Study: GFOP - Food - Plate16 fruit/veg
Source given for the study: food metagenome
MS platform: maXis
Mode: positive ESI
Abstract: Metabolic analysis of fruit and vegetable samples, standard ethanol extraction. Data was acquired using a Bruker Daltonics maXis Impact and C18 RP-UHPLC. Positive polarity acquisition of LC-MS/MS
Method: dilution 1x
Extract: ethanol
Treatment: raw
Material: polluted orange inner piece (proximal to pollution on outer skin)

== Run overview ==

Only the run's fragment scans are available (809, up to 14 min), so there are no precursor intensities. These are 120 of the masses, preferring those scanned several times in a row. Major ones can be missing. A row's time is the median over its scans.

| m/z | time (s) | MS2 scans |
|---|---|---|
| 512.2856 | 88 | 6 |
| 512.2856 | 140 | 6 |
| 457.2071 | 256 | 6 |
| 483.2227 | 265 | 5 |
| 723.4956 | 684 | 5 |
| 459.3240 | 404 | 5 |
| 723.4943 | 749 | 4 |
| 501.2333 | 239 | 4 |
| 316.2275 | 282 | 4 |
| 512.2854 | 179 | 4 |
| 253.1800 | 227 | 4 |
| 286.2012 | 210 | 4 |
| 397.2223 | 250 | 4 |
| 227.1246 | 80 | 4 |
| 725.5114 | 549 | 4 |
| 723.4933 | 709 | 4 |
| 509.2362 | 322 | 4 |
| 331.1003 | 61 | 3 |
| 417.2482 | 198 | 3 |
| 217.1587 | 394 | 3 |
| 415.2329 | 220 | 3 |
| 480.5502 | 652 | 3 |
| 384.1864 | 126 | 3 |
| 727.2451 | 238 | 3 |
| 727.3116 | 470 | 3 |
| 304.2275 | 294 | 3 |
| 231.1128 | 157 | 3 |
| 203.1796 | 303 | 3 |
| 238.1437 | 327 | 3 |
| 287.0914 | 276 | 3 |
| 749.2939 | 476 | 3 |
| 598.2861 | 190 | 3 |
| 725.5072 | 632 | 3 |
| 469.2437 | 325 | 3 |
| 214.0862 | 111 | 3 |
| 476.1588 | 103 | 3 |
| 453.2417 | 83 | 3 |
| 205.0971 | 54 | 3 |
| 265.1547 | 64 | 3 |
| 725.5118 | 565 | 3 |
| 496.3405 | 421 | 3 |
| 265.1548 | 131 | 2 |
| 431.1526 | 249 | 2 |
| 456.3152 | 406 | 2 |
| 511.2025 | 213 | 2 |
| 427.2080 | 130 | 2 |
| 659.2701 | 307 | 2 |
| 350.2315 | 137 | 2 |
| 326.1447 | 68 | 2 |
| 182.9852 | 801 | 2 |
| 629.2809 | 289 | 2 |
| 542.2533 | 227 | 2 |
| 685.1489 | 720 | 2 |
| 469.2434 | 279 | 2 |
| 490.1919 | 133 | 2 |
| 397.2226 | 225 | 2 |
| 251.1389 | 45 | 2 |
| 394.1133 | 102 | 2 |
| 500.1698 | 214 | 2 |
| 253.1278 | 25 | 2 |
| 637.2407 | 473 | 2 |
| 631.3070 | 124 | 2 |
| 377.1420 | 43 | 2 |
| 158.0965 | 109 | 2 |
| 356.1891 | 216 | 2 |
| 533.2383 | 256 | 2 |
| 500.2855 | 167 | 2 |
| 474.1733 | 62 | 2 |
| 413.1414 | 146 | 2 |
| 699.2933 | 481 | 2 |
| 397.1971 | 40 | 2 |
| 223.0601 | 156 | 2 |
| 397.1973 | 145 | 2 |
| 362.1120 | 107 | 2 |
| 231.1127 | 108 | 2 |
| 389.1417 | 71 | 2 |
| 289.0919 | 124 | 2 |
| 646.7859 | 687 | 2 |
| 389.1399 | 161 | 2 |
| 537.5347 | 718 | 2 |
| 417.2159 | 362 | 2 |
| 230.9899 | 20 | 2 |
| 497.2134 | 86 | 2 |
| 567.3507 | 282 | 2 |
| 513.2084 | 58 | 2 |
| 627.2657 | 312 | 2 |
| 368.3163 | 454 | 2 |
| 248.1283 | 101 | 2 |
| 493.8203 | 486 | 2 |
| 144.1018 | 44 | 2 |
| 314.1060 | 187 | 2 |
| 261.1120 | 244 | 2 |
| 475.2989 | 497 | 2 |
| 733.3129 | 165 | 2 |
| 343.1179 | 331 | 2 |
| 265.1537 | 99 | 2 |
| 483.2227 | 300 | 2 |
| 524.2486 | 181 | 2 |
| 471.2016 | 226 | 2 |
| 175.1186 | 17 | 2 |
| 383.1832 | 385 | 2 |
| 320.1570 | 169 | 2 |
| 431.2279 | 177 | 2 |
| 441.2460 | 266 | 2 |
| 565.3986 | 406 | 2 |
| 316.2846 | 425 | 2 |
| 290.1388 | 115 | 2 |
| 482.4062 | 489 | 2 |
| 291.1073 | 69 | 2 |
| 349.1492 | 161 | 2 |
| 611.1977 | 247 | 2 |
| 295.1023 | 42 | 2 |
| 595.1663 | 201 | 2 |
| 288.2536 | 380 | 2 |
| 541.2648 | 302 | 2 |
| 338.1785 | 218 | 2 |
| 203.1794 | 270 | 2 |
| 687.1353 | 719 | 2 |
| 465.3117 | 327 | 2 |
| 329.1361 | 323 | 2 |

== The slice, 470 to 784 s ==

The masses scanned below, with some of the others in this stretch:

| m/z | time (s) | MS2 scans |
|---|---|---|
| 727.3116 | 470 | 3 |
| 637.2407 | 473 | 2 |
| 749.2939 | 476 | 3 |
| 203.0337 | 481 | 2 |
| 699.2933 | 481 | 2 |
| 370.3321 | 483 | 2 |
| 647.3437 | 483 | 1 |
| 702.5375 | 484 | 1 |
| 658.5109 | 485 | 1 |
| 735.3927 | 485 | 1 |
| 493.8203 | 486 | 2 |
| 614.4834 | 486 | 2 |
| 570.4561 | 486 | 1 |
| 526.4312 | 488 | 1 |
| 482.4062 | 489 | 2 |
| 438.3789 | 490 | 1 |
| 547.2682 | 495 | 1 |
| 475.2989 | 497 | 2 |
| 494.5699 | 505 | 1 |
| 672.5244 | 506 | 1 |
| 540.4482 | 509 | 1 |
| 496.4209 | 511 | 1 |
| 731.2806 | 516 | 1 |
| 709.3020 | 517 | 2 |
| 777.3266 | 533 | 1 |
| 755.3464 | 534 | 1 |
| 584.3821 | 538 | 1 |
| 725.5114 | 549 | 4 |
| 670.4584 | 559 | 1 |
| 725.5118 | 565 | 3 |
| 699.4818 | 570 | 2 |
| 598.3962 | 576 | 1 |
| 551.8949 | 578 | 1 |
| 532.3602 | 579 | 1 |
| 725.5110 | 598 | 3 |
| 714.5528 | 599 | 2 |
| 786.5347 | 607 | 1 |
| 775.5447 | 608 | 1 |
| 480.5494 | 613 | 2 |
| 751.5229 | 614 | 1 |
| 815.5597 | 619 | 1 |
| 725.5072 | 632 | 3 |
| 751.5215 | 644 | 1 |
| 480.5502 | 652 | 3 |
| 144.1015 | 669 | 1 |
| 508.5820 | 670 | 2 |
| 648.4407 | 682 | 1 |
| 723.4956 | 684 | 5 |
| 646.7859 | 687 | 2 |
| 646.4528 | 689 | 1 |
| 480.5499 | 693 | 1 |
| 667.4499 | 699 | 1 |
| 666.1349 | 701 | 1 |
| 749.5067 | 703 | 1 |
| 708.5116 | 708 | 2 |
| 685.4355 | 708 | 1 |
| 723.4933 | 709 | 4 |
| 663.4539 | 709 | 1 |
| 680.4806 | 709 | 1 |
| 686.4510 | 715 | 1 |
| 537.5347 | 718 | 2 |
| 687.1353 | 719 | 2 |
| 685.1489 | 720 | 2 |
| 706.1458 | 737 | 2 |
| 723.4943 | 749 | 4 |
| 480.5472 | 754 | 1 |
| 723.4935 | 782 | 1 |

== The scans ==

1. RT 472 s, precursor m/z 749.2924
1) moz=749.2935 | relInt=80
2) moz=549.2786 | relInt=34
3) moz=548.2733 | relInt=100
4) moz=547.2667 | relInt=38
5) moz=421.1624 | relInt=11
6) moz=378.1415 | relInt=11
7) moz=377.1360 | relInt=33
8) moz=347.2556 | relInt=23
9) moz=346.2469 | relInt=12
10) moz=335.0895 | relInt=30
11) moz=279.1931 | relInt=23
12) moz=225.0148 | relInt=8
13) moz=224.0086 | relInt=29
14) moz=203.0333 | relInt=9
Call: Ion C42H46NaO11+, likely [M+Na]+ of C42H46O11; structure open. Likely class: Coumarins and derivatives.
Structure candidates for C42H46O11 [M+Na]+, most likely first: Paradisin A, CC(=CCOc1c2ccoc2cc2oc(=O)ccc12)CCC(OC(C)(C)C(O)CCC(C)=CCOc1c2ccoc2cc2oc(=O)ccc12)C(C)(C)O, p=45%; CC(=CCOc1c2c(cc3occc13)OC1(C=C2)OC(CCC(C)=CCOc2c3ccoc3cc3oc(=O)ccc23)C(C)(C)O1)CCC(O)C(C)(C)O, p=12%; CC(=CCOc1c2c(cc3ccoc13)OC1(C=C2)OC(CCC(C)=CCOc2c3ccoc3cc3oc(=O)ccc23)C(C)(C)O1)CCC(O)C(C)(C)O, p=4%; something else, p=39%

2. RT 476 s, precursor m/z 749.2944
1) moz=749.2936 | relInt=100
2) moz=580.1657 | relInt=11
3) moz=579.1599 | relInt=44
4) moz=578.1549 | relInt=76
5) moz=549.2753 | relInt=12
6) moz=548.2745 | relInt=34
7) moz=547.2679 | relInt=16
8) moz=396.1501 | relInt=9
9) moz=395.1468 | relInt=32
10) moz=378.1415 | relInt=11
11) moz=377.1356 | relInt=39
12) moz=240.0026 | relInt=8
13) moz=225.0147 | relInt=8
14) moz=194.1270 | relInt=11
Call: [M+Na]+ of C42H46O11; a weak lead is CC(=CCOc1c2c(cc3occc13)OC1(C=C2)OC(CCC(C)=CCOc2c3ccoc3cc3oc(=O)ccc23)C(C)(C)O1)CCC(O)C(C)(C)O or something close to it. Likely class: Coumarins and derivatives.
Structure candidates for C42H46O11 [M+Na]+, most likely first: CC(=CCOc1c2c(cc3occc13)OC1(C=C2)OC(CCC(C)=CCOc2c3ccoc3cc3oc(=O)ccc23)C(C)(C)O1)CCC(O)C(C)(C)O, p=37%; Paradisin A, CC(=CCOc1c2ccoc2cc2oc(=O)ccc12)CCC(OC(C)(C)C(O)CCC(C)=CCOc1c2ccoc2cc2oc(=O)ccc12)C(C)(C)O, p=19%; CC(=CCOc1c2c(cc3ccoc13)OC1(C=C2)OC(CCC(C)=CCOc2c3ccoc3cc3oc(=O)ccc23)C(C)(C)O1)CCC(O)C(C)(C)O, p=4%; something else, p=40%

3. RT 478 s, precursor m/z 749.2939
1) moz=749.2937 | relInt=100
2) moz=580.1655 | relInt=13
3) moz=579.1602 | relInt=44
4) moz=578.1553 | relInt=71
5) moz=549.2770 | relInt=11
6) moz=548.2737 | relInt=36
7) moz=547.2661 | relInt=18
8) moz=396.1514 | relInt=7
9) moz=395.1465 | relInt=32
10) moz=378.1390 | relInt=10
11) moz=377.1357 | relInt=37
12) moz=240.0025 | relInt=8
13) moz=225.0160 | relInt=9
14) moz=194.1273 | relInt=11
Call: [M+Na]+ of C42H46O11; a weak lead is CC(=CCOc1c2c(cc3occc13)OC1(C=C2)OC(CCC(C)=CCOc2c3ccoc3cc3oc(=O)ccc23)C(C)(C)O1)CCC(O)C(C)(C)O or something close to it. Likely class: Coumarins and derivatives.
Structure candidates for C42H46O11 [M+Na]+, most likely first: CC(=CCOc1c2c(cc3occc13)OC1(C=C2)OC(CCC(C)=CCOc2c3ccoc3cc3oc(=O)ccc23)C(C)(C)O1)CCC(O)C(C)(C)O, p=37%; Paradisin A, CC(=CCOc1c2ccoc2cc2oc(=O)ccc12)CCC(OC(C)(C)C(O)CCC(C)=CCOc1c2ccoc2cc2oc(=O)ccc12)C(C)(C)O, p=19%; CC(=CCOc1c2c(cc3ccoc13)OC1(C=C2)OC(CCC(C)=CCOc2c3ccoc3cc3oc(=O)ccc23)C(C)(C)O1)CCC(O)C(C)(C)O, p=4%; something else, p=40%

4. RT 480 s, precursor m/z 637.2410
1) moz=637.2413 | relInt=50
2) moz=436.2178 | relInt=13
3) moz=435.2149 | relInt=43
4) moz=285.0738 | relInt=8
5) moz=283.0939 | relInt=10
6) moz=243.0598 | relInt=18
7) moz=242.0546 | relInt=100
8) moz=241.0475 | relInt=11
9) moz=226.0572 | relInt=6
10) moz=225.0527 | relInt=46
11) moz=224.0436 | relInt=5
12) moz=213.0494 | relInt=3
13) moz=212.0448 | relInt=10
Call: Ion formula probably C36H38NaO9+. This scan alone may not settle the call.

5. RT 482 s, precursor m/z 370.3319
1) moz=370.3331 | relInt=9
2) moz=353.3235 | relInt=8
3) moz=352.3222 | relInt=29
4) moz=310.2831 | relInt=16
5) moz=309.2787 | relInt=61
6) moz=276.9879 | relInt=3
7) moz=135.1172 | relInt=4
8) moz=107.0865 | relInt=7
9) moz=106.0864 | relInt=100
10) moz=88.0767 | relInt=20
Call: Probably FA 18:1 amide of diethanolamine, C22H43NO3, as [M+H]+.

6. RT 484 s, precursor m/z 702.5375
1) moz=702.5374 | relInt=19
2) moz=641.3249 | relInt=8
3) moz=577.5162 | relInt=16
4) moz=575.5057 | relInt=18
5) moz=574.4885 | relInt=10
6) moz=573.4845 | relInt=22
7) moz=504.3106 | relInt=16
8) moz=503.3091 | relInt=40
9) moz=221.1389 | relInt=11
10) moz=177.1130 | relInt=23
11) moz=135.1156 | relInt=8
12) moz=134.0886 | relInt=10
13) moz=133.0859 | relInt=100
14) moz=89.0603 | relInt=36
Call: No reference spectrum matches. Formula: undetermined. By mass alone: 133.0859 C6H13O3+. Commonly read as 133.0859 (polyethylene glycol unit), though other structures fit.

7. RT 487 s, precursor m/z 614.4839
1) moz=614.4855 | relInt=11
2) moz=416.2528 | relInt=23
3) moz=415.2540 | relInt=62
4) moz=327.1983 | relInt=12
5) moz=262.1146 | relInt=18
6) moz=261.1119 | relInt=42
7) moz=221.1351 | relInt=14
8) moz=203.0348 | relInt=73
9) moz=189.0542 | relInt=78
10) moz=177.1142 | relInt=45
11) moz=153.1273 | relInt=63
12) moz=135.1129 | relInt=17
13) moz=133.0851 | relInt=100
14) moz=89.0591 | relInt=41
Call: Ion formula probably C31H68NO10+.

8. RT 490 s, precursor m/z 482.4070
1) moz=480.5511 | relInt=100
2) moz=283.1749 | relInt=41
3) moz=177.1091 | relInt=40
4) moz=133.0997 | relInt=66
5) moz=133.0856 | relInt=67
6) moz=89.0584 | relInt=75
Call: Ion formula probably C25H56NO7+. This scan alone may not settle the call.

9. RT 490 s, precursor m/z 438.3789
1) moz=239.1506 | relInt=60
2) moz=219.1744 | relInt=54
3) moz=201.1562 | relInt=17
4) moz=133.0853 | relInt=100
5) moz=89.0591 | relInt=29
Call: Ion formula probably C23H52NO6+.

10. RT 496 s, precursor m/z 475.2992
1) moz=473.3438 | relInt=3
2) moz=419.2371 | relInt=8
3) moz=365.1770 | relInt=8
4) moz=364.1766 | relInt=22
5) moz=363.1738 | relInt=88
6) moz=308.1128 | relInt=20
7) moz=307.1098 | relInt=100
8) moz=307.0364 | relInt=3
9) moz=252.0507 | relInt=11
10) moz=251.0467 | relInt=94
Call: Ion formula probably C28H44O4P+. This scan alone may not settle the call.
Structure candidates for C28H43O4P [M+H]+, most likely first: CC(C)(C)CC(C)(C)c1ccc(OP(=O)(O)Oc2ccc(C(C)(C)CC(C)(C)C)cc2)cc1, p=9%; bis(2,4-ditert-butylphenyl) hydrogen phosphate, CC(C)(C)c1ccc(OP(=O)(O)Oc2ccc(C(C)(C)C)cc2C(C)(C)C)c(C(C)(C)C)c1, p=4%; bis(4-tert-butylphenyl) 2-ethylhexyl phosphate, CCCCC(CC)COP(=O)(Oc1ccc(C(C)(C)C)cc1)Oc1ccc(C(C)(C)C)cc1, p=3%; 2-hexyldecyl diphenyl phosphate, CCCCCCCCC(CCCCCC)COP(=O)(Oc1ccccc1)Oc1ccccc1, p=3%; something else, p=81%

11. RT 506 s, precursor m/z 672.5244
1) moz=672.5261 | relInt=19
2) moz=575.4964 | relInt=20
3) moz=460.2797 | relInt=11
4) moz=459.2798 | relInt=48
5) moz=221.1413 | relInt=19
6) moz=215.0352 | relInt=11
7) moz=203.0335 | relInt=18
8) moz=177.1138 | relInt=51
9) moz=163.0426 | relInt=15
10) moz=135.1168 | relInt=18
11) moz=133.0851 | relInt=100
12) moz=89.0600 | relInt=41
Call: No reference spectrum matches. Formula: undetermined. By mass alone: 135.1168 C10H15+, 89.0600 C4H9O2+. Commonly read as 89.0600 (polyethylene glycol unit), though other structures fit.

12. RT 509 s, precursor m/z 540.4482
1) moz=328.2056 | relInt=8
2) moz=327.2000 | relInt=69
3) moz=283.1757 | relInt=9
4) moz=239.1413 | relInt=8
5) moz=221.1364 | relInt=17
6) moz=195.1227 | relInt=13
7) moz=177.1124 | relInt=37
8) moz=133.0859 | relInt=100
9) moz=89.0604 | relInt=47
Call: Ion C28H62NO8+, likely [M+NH4]+ of C28H58O8; structure open. Likely class: Organooxygen compounds.
Structure candidates for C28H58O8 [M+NH4]+, most likely first: CCCCCCCCCCCCCCOCCOCCOCCOCCOCCOCCOCCO, p=51%; CCCCCCCCCCCCC(C)OCCOCCOCCOCCOCCOCCOCCO (in silico), p=3%; something else, p=46%

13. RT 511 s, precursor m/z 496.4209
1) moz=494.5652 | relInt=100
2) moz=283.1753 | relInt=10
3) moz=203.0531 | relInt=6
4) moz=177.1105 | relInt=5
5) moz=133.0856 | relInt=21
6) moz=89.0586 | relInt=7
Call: Ion C26H58NO7+, likely [M+NH4]+ of C26H54O7; structure open. Some main peaks are unassigned, so the spectrum may be mixed.

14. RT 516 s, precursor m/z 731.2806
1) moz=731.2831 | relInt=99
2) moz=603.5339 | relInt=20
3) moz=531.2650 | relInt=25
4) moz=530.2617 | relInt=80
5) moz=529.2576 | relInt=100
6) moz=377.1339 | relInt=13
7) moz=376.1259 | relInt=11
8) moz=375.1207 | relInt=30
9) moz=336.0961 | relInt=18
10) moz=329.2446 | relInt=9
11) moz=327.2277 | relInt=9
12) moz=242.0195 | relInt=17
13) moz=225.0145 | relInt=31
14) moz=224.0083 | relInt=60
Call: The ion is C42H44NaO10+. Another ion of the same compound would help confirm this.

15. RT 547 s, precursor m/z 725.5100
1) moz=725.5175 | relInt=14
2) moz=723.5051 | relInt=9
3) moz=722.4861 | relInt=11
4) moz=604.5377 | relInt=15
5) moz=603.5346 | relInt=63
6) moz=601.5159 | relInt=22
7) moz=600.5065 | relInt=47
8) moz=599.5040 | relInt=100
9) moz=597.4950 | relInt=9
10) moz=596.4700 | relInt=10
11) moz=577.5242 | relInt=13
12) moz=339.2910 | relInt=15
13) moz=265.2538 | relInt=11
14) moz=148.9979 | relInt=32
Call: The ion is C41H74O8P+. This scan alone may not settle the call.

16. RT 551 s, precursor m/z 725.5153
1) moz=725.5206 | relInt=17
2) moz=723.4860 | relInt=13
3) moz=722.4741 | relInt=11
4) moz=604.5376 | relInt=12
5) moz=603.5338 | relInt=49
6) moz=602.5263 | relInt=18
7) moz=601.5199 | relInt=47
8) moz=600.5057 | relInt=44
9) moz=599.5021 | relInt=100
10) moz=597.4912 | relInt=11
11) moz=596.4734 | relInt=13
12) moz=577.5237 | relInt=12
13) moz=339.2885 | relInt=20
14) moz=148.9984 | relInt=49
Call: [M+H]+ of C41H73O8P; a weak lead is CCCCCC=CCC=CCCCCCCCC(=O)OCC(COP(=O)(O)OCC)OC(=O)CCCCCCCC=CCC=CCCCCC or something close to it.

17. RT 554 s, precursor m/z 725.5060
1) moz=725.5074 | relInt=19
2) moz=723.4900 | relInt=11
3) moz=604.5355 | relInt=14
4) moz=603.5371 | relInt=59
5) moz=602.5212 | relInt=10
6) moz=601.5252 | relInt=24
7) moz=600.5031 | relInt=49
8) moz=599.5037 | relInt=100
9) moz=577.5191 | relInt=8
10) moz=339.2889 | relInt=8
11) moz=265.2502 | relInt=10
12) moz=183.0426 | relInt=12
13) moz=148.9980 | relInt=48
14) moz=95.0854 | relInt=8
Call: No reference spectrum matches. Formula: undetermined. By mass alone: 95.0854 C7H11+.

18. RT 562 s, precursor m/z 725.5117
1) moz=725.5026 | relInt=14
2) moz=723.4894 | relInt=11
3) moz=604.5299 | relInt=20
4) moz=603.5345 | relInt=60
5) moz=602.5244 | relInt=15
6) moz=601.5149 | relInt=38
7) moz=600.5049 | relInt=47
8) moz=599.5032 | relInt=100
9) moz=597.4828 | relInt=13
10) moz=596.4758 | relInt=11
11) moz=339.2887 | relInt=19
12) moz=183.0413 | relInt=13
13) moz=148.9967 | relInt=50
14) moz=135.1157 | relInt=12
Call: Ion C41H74O8P+, likely [M+H]+ of C41H73O8P; structure open.

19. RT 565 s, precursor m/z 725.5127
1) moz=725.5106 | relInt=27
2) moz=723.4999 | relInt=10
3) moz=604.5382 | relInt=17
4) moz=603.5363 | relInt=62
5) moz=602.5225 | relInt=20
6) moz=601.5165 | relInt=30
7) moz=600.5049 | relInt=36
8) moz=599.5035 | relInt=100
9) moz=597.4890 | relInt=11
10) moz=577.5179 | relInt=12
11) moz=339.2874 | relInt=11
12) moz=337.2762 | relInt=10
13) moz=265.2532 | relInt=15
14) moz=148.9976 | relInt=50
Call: Ion C41H74O8P+, likely [M+H]+ of C41H73O8P; structure open.

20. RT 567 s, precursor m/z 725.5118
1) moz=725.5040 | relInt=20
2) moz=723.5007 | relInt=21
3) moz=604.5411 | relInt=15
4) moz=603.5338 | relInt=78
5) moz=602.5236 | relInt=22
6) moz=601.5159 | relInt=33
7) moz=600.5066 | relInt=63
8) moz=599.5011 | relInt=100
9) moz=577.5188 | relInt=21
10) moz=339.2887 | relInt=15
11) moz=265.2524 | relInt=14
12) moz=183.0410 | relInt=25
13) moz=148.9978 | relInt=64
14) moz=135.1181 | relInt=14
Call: [M+H]+ of C41H73O8P; a weak lead is CCCCCC=CCC=CCCCCCCCC(=O)OCC(COP(=O)(O)OCC)OC(=O)CCCCCCCC=CCC=CCCCCC or something close to it.

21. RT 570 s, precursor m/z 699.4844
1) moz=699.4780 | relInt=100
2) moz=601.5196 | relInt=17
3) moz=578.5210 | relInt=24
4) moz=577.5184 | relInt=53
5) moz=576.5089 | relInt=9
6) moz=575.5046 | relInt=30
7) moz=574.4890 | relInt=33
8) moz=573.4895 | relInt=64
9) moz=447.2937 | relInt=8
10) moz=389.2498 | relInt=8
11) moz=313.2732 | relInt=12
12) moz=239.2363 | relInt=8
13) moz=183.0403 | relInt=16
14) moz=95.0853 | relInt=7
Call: Ion formula probably C37H71NaO8P+. What was isolated is the M+2 isotope of that ion.

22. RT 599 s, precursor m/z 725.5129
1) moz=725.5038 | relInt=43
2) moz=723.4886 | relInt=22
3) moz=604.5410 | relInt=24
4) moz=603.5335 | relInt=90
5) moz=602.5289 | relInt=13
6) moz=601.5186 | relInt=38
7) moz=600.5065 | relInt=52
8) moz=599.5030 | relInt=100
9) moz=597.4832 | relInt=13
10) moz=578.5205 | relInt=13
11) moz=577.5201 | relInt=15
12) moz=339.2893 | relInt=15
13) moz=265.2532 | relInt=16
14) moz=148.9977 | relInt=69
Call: [M+H]+ of C41H73O8P; a weak lead is CCCCCC=CCC=CCCCCCCCC(=O)OCC(COP(=O)(O)OCC)OC(=O)CCCCCCCC=CCC=CCCCCC or something close to it.

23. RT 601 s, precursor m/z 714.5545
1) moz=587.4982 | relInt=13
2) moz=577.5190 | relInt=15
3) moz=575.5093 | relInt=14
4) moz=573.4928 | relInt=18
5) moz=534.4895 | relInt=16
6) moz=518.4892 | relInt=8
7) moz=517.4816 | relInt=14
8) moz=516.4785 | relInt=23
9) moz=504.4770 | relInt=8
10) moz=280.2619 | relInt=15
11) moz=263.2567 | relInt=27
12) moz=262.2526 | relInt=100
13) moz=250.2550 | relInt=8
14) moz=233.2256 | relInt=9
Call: Tentatively the lipid HexCer 34:2;O3 (C40H75NO9, [M+H]+).

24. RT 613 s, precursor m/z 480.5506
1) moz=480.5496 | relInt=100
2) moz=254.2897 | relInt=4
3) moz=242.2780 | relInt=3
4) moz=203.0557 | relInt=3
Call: Ion formula probably C33H70N+.

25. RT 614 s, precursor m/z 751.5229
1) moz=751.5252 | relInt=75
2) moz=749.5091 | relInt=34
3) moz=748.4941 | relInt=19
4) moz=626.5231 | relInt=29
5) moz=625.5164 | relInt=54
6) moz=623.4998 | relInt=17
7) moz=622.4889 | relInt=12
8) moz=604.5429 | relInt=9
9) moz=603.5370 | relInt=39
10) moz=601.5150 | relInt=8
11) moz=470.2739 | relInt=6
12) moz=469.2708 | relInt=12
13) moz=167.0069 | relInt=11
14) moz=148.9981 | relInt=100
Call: Ion C41H77NaO8P+, likely [M+Na]+ of C41H77O8P; structure open. Likely class: Glycerophospholipids.

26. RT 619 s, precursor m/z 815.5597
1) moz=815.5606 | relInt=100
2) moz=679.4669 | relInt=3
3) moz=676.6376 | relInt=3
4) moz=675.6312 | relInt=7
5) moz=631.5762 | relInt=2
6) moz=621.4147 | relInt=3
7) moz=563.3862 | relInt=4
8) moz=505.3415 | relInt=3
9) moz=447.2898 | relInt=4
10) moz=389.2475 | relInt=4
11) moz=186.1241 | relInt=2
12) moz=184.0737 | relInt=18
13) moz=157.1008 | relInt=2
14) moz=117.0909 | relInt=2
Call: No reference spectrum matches. Formula: undetermined. By mass alone: 157.1008 C12H13+, 117.0909 C6H13O2+.

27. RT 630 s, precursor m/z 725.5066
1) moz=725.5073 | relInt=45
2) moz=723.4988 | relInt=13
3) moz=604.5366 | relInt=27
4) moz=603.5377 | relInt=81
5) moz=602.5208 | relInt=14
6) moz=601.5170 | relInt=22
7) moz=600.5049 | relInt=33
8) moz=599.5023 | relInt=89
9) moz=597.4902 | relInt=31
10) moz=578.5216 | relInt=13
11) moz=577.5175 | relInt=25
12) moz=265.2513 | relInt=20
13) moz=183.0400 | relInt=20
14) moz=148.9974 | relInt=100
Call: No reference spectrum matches. Formula: undetermined.

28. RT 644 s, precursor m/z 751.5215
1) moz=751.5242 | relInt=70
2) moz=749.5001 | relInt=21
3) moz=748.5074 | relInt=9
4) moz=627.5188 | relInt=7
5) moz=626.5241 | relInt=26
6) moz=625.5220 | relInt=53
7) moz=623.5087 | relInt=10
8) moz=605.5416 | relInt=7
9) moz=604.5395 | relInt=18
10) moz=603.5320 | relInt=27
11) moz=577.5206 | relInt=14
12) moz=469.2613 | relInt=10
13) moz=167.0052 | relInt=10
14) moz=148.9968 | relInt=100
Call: Ion C41H77NaO8P+, likely [M+Na]+ of C41H77O8P; structure open. Likely class: Glycerophospholipids.

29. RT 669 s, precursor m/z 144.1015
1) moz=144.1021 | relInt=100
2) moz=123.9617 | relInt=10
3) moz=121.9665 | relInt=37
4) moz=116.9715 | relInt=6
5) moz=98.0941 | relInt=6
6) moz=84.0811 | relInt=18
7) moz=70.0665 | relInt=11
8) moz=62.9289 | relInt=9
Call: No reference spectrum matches. Formula: undetermined. Precursor loses C2H4O2 to 84.0811. By mass alone: 84.0811 C5H10N+. Commonly read as 84.0811 (lysine or pipecolate immonium), though other structures fit.

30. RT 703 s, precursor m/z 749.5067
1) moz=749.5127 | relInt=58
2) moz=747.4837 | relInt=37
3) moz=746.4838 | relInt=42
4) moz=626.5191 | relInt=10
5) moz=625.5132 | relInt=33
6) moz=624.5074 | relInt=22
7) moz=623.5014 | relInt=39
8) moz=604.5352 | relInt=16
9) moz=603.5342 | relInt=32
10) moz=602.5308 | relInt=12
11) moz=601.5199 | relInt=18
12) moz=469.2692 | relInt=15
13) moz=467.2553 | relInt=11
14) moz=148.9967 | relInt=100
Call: Ion C41H75NaO8P+, likely [M+Na]+ of C41H75O8P; structure open. Likely class: Glycerophospholipids.

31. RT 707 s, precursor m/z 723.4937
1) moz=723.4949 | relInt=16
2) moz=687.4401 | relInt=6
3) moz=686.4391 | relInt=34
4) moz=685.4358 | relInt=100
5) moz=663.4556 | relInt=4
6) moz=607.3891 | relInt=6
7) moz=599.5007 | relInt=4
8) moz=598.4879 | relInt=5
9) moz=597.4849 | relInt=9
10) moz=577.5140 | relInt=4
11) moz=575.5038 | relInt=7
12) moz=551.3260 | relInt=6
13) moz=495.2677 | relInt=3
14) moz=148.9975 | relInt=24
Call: Ion formula probably C39H73NaO8P+. Some main peaks are unassigned, so the spectrum may be mixed.

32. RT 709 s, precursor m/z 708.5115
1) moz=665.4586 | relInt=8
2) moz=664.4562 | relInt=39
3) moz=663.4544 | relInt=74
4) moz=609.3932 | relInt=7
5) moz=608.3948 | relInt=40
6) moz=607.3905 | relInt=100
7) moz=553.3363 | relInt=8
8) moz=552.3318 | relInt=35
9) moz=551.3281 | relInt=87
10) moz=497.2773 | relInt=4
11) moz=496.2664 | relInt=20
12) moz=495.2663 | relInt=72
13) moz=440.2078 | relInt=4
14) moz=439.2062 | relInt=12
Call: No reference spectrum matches. Tentative formulas, best first: C44H71NO4P+, score 0.16. Precursor loses C2H7N to 663.4544.

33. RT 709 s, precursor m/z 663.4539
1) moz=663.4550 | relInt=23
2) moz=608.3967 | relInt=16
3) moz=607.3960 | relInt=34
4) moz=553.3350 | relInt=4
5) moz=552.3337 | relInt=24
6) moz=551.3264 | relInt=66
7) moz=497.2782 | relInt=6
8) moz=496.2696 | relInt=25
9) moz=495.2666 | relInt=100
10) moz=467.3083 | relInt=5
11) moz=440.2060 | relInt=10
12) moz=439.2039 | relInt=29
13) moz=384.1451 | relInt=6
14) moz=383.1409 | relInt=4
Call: [M+H]+, C42H63O4P, c1(C(C)(C)C)ccc(OP(=O)(Oc2ccc(C(C)(C)C)cc2C(C)(C)C)Oc2ccc(C(C)(C)C)cc2C(C)(C)C)c(C(C)(C)C)c1, Tris(2,4-di-tert-butylphenyl)phosphate [level 2]. Belongs to Organic phosphoric acids and derivatives.

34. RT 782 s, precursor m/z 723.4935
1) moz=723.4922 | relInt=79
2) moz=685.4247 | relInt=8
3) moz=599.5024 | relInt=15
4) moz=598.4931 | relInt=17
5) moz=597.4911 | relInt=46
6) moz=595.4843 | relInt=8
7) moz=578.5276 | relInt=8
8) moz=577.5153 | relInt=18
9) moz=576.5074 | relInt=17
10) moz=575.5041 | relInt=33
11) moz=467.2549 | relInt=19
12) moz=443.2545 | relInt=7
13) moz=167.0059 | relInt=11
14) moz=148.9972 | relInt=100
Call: [M+Na]+ of C39H73O8P; a weak lead is CCCCCC=CCC=CCCCCCCCC(=O)OCC(COP(=O)(O)OCC)OC(=O)CCCCCCCCCCCCCCC or something close to it. Likely class: Glycerophospholipids.

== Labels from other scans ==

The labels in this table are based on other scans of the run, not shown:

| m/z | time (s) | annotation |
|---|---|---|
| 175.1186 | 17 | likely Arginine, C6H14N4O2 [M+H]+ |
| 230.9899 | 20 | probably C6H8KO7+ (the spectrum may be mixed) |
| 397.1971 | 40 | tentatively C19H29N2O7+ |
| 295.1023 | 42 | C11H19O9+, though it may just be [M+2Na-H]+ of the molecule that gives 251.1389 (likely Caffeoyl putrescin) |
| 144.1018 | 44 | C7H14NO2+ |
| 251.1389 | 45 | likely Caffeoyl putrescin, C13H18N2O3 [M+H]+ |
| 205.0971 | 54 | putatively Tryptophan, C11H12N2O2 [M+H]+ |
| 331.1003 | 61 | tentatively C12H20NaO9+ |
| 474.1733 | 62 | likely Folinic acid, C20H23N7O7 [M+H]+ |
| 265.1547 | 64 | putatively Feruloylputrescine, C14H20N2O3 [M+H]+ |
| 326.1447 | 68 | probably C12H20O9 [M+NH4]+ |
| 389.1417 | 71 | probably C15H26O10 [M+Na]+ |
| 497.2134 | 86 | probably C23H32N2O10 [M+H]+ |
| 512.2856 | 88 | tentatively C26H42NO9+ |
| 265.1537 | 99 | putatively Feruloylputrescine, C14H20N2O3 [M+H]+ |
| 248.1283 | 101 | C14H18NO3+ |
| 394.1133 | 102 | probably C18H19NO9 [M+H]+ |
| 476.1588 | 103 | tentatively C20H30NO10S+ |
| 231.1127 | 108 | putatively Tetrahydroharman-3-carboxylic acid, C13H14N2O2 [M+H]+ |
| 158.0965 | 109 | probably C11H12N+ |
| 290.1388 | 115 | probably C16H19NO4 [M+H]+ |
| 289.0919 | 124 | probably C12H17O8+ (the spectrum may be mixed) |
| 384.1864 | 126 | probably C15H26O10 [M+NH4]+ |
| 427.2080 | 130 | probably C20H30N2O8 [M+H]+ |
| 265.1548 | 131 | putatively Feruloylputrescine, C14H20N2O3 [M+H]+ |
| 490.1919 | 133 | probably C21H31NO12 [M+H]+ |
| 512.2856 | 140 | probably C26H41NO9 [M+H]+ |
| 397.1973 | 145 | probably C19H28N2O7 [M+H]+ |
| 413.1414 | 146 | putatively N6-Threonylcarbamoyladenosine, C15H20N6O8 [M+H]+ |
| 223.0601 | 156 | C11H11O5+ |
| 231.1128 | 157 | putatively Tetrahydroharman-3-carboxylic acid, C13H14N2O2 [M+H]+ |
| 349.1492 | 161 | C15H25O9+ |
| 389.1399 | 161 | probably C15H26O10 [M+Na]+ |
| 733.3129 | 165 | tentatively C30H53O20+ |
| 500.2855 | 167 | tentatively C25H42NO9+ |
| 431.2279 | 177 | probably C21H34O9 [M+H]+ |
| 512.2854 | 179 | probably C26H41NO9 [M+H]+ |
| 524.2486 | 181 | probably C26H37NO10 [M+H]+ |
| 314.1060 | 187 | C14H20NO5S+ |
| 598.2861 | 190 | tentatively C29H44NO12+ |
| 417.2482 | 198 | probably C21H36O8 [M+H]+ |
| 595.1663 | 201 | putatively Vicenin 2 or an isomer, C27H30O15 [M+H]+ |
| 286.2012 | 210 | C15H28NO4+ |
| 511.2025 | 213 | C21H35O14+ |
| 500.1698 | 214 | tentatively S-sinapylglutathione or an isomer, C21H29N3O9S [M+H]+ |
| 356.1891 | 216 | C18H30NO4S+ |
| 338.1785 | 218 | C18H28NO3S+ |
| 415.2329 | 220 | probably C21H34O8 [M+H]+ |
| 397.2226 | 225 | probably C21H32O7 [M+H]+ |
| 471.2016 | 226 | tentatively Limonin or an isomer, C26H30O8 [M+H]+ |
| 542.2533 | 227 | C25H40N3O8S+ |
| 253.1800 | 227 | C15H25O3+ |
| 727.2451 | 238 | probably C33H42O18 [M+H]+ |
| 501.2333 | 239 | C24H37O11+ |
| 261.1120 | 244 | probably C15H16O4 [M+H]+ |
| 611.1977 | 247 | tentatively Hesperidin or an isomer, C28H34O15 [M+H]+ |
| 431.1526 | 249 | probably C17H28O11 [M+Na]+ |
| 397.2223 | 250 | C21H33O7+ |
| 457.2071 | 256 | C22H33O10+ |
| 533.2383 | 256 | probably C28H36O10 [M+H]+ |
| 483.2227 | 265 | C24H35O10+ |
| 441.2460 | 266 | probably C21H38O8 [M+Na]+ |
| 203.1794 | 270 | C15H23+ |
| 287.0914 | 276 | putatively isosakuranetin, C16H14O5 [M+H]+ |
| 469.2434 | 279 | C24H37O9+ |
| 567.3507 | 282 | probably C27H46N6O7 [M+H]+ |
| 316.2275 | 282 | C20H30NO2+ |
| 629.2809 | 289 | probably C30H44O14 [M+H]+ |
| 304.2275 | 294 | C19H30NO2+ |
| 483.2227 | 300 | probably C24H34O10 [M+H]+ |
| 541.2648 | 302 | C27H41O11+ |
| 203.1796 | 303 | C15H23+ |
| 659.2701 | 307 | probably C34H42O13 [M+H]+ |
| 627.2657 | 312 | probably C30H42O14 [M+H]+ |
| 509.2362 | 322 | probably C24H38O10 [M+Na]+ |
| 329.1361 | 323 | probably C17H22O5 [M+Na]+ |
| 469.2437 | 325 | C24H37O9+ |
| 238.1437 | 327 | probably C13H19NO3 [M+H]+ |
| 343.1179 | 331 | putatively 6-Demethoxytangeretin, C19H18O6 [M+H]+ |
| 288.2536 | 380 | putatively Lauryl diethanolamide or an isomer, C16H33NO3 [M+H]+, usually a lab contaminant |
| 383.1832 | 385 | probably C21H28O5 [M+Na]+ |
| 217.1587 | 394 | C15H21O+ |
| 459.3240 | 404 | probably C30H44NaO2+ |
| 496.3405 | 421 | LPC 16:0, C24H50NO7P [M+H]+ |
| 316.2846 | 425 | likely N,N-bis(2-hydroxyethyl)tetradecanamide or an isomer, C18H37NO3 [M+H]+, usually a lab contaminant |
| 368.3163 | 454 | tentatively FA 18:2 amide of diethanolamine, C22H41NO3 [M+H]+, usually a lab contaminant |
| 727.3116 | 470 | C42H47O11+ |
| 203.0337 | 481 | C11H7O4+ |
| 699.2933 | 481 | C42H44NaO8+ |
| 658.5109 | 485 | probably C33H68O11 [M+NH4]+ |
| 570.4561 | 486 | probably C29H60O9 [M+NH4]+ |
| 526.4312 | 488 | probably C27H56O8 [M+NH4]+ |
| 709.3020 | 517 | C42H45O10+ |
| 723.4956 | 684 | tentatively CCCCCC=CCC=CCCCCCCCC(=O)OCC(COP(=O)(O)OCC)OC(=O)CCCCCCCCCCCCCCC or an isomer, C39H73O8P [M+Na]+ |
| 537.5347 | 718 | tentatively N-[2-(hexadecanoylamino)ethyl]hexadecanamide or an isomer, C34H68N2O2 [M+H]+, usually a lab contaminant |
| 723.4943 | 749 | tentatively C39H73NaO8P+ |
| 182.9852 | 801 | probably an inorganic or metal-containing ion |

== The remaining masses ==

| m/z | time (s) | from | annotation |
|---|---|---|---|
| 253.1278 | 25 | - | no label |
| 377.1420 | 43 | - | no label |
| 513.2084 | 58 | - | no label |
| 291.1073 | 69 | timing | probably [M+H-H2O]+ of the molecule that gives 326.1447 (C12H20O9) |
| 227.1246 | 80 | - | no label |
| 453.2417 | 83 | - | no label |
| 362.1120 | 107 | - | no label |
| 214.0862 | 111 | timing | probably [M+H-NH3]+ of the molecule that gives 231.1127 (putatively Tetrahydroharman-3-carboxylic acid) |
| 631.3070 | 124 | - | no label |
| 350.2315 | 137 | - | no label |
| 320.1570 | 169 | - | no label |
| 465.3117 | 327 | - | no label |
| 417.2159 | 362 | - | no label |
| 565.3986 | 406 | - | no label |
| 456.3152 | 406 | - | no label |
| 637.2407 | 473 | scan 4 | tentatively C36H38NaO9+ |
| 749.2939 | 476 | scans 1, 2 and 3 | tentatively CC(=CCOc1c2c(cc3occc13)OC1(C=C2)OC(CCC(C)=CCOc2c3ccoc3cc3oc(=O)ccc23)C(C)(C)O1)CCC(O)C(C)(C)O or an isomer, C42H46O11 [M+Na]+ |
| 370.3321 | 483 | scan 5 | likely FA 18:1 amide of diethanolamine, C22H43NO3 [M+H]+, usually a lab contaminant |
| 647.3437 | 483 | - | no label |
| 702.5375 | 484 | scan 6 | no label |
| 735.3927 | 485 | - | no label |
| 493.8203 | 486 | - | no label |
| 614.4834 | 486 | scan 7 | tentatively C31H68NO10+ |
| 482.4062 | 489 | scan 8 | tentatively C25H56NO7+ |
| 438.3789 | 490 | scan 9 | tentatively C23H52NO6+ |
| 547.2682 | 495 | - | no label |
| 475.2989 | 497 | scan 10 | tentatively C28H44O4P+ |
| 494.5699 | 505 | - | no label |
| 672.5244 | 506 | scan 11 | no label |
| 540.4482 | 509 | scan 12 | probably C28H58O8 [M+NH4]+ |
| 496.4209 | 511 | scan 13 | probably C26H54O7 [M+NH4]+ (the spectrum may be mixed) |
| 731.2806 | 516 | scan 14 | probably C42H44NaO10+ |
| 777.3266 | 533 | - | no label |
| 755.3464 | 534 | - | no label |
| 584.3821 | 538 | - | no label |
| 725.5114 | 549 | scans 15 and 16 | tentatively CCCCCC=CCC=CCCCCCCCC(=O)OCC(COP(=O)(O)OCC)OC(=O)CCCCCCCC=CCC=CCCCCC or an isomer, C41H73O8P [M+H]+ |
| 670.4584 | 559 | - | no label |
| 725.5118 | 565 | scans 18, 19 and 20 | tentatively CCCCCC=CCC=CCCCCCCCC(=O)OCC(COP(=O)(O)OCC)OC(=O)CCCCCCCC=CCC=CCCCCC or an isomer, C41H73O8P [M+H]+ |
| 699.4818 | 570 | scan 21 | perhaps an isotope peak of C37H71NaO8P+ |
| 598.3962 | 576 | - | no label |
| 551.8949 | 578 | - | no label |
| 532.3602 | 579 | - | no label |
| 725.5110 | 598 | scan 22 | tentatively CCCCCC=CCC=CCCCCCCCC(=O)OCC(COP(=O)(O)OCC)OC(=O)CCCCCCCC=CCC=CCCCCC or an isomer, C41H73O8P [M+H]+ |
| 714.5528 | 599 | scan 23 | tentatively HexCer 34:2;O3, C40H75NO9 [M+H]+ |
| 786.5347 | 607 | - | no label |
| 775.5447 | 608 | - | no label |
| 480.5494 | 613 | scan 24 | tentatively C33H70N+ |
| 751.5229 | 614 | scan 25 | probably C41H77O8P [M+Na]+ |
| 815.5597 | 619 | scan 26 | no label |
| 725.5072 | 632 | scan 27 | no label |
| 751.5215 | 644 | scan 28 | probably C41H77O8P [M+Na]+ |
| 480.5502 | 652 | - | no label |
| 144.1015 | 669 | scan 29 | no label |
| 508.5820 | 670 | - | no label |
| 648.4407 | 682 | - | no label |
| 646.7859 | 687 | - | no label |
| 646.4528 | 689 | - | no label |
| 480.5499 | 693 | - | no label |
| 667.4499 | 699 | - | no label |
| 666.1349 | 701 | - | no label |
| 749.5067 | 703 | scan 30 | probably C41H75O8P [M+Na]+ |
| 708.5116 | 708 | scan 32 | no label |
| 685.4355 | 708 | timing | probably [M+Na]+ of the molecule that gives 663.4539 (putatively Tris(2,4-di-tert-butylphenyl)phosphate), usually a lab contaminant |
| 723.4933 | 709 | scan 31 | tentatively C39H73NaO8P+ (the spectrum may be mixed) |
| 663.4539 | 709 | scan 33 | putatively Tris(2,4-di-tert-butylphenyl)phosphate, C42H63O4P [M+H]+, usually a lab contaminant |
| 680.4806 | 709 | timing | probably [M+NH4]+ of the molecule that gives 663.4539 (putatively Tris(2,4-di-tert-butylphenyl)phosphate), usually a lab contaminant |
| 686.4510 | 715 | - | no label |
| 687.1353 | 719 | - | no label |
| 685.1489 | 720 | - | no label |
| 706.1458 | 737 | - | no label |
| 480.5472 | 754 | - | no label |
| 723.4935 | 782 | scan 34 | tentatively CCCCCC=CCC=CCCCCCCCC(=O)OCC(COP(=O)(O)OCC)OC(=O)CCCCCCCCCCCCCCC or an isomer, C39H73O8P [M+Na]+ |

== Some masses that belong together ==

- At 68 s, 2 masses probably come from one molecule, C12H20O9: 326.1447 [M+NH4]+ and 291.1073 [M+H-H2O]+.
- At 108 s, 2 masses probably come from one molecule, putatively Tetrahydroharman-3-carboxylic acid (C13H14N2O2): 231.1127 [M+H]+ and 214.0862 [M+H-NH3]+.
- At 709 s, 3 masses probably come from one molecule, putatively Tris(2,4-di-tert-butylphenyl)phosphate (C42H63O4P), usually a lab contaminant: 663.4539 [M+H]+, 685.4355 [M+Na]+ and 680.4806 [M+NH4]+.